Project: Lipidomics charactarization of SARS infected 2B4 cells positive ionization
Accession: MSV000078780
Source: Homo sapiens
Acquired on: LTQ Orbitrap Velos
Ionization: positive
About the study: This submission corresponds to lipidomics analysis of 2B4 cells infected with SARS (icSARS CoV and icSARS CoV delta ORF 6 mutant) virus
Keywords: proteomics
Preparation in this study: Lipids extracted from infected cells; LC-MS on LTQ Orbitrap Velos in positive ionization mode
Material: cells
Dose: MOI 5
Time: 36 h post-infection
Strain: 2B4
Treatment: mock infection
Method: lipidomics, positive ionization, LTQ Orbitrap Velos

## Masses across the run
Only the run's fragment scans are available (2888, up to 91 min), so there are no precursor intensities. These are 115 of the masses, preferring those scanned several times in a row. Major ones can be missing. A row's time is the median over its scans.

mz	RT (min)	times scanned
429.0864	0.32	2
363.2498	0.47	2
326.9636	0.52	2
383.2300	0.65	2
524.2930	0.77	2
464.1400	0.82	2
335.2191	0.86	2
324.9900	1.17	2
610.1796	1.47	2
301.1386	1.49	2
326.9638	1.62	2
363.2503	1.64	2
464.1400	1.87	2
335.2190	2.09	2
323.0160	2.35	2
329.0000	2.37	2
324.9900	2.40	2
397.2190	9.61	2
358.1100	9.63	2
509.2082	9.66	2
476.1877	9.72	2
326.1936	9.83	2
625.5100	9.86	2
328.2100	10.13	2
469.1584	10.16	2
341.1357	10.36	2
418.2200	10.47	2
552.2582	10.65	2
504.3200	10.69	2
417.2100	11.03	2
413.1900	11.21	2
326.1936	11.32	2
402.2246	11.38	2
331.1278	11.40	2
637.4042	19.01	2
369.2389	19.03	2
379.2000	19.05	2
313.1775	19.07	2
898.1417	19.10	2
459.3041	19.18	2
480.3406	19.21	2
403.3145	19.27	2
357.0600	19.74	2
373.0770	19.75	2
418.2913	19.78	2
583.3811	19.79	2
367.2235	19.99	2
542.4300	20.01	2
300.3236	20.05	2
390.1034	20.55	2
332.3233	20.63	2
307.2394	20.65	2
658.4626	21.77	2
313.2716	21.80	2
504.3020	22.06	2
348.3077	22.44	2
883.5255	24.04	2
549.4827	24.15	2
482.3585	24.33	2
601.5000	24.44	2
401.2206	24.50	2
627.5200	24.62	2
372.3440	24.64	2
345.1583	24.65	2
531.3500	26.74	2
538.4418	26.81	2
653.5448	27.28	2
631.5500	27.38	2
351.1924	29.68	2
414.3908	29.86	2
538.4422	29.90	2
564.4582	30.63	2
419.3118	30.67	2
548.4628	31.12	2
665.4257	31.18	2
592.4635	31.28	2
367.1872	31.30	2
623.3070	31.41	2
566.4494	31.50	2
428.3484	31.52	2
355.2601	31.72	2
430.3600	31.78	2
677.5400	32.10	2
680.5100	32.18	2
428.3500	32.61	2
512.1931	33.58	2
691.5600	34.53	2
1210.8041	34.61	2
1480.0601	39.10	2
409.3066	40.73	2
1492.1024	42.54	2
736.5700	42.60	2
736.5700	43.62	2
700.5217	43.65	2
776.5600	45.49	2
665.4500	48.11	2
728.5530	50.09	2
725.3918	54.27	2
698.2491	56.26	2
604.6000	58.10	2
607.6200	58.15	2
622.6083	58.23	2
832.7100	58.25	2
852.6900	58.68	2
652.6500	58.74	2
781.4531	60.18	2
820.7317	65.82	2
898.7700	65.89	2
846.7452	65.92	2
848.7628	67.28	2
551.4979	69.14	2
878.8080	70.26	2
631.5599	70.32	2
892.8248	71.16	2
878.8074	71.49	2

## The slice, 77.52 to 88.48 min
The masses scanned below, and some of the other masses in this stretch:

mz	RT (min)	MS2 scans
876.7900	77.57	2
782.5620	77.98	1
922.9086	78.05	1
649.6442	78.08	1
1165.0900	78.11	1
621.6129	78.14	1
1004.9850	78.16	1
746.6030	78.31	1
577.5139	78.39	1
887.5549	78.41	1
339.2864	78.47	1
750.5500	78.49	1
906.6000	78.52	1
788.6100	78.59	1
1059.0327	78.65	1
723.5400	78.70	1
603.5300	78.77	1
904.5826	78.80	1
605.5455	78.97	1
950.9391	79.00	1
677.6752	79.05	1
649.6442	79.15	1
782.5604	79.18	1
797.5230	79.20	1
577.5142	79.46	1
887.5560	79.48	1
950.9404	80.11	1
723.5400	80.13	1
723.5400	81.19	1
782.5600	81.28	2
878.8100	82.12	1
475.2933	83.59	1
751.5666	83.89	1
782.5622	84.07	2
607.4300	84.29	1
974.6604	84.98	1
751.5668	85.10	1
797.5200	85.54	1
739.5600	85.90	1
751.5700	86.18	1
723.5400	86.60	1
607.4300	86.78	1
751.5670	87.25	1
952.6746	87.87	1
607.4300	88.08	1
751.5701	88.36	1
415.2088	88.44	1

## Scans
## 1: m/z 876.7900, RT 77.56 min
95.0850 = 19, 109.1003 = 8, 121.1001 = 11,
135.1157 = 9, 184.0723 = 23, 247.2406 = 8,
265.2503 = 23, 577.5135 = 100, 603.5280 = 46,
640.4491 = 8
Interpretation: Ion C55H106NO6+, likely [M+NH4]+ of C55H102O6; structure open. Likely class: Glycerolipids.

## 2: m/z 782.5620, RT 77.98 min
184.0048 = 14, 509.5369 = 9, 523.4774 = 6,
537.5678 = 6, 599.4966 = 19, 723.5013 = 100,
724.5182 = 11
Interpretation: Best ion formula, uncertain: C44H81NO8P+. This scan alone may not settle the call.

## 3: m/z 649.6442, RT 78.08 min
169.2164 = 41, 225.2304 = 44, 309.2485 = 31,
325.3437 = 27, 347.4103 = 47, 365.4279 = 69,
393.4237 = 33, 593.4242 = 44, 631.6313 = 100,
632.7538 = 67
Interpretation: Best ion formula, uncertain: C43H85O3+.

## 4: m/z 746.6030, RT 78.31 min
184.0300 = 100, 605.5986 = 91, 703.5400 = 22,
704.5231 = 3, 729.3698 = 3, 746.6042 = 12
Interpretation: Formula candidates: C49H80NO4+ 0.35.

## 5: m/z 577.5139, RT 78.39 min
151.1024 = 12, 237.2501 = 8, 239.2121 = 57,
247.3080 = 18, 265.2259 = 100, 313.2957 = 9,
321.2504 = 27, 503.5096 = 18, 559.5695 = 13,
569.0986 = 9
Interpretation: Ion formula C37H69O4+; adduct and structure open. This scan alone may not settle the call.

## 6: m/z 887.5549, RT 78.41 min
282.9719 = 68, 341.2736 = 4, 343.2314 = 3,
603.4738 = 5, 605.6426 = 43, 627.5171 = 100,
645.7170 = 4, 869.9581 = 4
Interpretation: Ion C47H84O13P+, likely [M+H]+ of C47H83O13P; structure open.

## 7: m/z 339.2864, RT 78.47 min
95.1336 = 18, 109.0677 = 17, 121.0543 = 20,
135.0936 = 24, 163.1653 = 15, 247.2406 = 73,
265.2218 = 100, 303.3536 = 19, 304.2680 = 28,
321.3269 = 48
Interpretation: Best ion formula, uncertain: C21H39O3+. Some main peaks are unassigned, so the spectrum may be mixed.

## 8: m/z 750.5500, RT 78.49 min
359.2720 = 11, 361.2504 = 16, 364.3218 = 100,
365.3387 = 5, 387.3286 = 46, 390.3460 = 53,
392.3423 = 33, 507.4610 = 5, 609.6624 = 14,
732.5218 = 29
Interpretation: Formula candidates: C40H82NO7P2+ 0.42.

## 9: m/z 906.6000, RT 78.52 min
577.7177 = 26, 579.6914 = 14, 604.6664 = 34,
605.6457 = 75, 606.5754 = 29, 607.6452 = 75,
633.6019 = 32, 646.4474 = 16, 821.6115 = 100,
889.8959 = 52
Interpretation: Best ion formula, uncertain: C47H89NO13P+. Another ion of the same compound would help confirm this.

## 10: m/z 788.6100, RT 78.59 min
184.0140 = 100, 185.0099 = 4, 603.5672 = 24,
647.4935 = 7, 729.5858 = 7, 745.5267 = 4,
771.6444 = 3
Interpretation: A weak lead: PC 36:1, C44H86NO8P, [M+H]+. This scan alone may not settle the call.

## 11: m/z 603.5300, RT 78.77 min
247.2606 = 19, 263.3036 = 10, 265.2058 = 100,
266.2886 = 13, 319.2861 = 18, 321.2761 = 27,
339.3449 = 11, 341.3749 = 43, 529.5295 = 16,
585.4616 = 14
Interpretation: Neutral losses: C2H2O3 to 529.5295. Assigned ions: 341.3749 C23H49O+, 321.2761 C21H37O2+. Best ion formula, uncertain: C39H71O4+.

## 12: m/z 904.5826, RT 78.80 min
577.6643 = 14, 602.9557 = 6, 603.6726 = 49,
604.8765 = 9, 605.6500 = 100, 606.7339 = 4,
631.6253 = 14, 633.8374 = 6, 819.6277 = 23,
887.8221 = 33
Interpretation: Ion formula C45H88NNaO13P+; adduct and structure open. Another ion of the same compound would help confirm this.

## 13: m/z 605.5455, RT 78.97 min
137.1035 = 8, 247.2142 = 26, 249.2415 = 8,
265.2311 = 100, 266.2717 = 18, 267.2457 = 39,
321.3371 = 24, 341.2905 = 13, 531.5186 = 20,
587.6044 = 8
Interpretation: Best ion formula, uncertain: C39H73O4+.

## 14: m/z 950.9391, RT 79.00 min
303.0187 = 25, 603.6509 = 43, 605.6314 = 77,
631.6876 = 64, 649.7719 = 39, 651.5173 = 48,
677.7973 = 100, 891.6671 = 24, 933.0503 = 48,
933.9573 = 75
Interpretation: Best ion formula, uncertain: C61H124NO5+. This scan alone may not settle the call.

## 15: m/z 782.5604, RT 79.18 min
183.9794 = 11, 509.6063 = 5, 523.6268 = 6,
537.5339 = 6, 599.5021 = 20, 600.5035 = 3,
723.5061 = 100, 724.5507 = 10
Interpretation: Best ion formula, uncertain: C42H82NNaO8P+. This scan alone may not settle the call. Some main peaks are unassigned, so the spectrum may be mixed.

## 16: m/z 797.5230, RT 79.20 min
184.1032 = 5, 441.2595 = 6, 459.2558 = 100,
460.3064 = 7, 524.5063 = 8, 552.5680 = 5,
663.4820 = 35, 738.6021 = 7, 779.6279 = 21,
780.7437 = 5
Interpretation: Best ion formula, uncertain: C42H79NaO10P+. This scan alone may not settle the call.

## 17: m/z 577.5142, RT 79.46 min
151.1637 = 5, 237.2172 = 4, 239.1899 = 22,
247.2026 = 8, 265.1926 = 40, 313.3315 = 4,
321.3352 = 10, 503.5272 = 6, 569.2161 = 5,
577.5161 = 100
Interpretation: Ion formula C37H69O4+; adduct and structure open. This scan alone may not settle the call.

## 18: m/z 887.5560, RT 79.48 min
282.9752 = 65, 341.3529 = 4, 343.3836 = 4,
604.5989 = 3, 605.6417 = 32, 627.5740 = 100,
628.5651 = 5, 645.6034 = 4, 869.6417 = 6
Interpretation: Ion formula C45H85NaO13P+; adduct and structure open. This scan alone may not settle the call.

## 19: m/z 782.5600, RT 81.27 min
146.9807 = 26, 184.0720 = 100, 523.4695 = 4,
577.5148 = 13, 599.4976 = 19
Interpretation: Ion formula C42H82NNaO8P+; adduct and structure open. Likely class: Glycerophospholipids.

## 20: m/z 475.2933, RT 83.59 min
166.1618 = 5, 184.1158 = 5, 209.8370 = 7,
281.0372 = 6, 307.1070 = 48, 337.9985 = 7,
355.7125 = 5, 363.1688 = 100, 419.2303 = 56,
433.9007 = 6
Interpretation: Peaks explained: 419.2303 C24H36O4P+, 363.1688 C20H28O4P+, 307.1070 C16H20O4P+. Ion C28H44O4P+, likely [M+H]+ of C28H43O4P; structure open. Likely class: Organic phosphoric acids and derivatives.
Possible structures for C28H43O4P [M+H]+ (probability):
34% bis(2,4-ditert-butylphenyl) hydrogen phosphate, CC(C)(C)c1ccc(OP(=O)(O)Oc2ccc(C(C)(C)C)cc2C(C)(C)C)c(C(C)(C)C)c1
66% not listed

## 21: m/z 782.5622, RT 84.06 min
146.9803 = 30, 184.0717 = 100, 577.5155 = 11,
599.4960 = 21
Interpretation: Assigned product ions: 599.4960 C37H68NaO4+, 577.5155 C37H69O4+, 146.9803 C2H5NaO4P+. Ion formula C42H82NNaO8P+; adduct and structure open. Likely class: Glycerophospholipids.

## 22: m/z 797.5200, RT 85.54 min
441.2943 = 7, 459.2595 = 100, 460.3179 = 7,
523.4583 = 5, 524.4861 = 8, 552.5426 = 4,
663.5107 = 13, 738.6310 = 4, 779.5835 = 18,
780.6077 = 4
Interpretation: Best ion formula, uncertain: C42H79NaO10P+. This scan alone may not settle the call.

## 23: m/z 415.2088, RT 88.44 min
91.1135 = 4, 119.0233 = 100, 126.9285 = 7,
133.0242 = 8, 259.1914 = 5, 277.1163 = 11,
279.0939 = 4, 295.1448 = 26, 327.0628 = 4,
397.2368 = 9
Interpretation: Not annotated.

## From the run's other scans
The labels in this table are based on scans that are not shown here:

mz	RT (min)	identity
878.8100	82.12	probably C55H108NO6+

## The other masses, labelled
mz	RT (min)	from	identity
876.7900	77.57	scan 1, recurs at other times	probably C55H102O6 [M+NH4]+ (perhaps background, or a peak's tail)
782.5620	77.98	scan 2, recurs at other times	tentatively C44H81NO8P+ (perhaps background, or a peak's tail)
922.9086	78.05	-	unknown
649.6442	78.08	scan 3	tentatively C43H85O3+
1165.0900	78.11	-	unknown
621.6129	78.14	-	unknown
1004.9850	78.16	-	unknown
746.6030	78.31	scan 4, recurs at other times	unknown (perhaps background, or a peak's tail)
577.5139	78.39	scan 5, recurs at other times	probably C37H69O4+ (perhaps background, or a peak's tail)
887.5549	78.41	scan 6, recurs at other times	probably C47H83O13P [M+H]+ (perhaps background, or a peak's tail)
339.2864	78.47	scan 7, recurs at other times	tentatively C21H39O3+ (the spectrum may be mixed) (perhaps background, or a peak's tail)
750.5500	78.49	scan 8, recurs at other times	unknown (perhaps background, or a peak's tail)
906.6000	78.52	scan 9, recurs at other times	tentatively C47H89NO13P+ (perhaps background, or a peak's tail)
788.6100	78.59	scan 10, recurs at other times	tentatively PC 36:1, C44H86NO8P [M+H]+ (perhaps background, or a peak's tail)
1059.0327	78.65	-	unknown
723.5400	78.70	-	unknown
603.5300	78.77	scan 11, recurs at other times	tentatively C39H71O4+ (perhaps background, or a peak's tail)
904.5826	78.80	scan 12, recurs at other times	probably C45H88NNaO13P+ (perhaps background, or a peak's tail)
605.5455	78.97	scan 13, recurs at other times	tentatively C39H73O4+ (perhaps background, or a peak's tail)
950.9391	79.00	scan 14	tentatively C61H124NO5+
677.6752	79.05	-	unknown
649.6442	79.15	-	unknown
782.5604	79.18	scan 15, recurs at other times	tentatively C42H82NNaO8P+ (the spectrum may be mixed) (perhaps background, or a peak's tail)
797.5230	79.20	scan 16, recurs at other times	tentatively C42H79NaO10P+ (perhaps background, or a peak's tail)
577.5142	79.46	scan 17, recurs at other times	probably C37H69O4+ (perhaps background, or a peak's tail)
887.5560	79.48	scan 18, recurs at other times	probably C45H85NaO13P+ (perhaps background, or a peak's tail)
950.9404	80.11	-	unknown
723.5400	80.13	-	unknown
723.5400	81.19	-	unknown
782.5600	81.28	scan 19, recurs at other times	C42H82NNaO8P+ (perhaps background, or a peak's tail)
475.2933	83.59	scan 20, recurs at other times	probably C28H43O4P [M+H]+ (perhaps background, or a peak's tail)
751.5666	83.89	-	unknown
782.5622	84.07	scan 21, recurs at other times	C42H82NNaO8P+ (perhaps background, or a peak's tail)
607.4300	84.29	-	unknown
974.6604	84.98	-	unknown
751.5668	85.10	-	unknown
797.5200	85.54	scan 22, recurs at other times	tentatively C42H79NaO10P+ (perhaps background, or a peak's tail)
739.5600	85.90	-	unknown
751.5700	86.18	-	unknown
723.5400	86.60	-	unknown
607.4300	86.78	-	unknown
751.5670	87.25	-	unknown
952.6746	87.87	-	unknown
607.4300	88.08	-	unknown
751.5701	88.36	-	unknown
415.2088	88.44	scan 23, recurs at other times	unknown (perhaps background, or a peak's tail)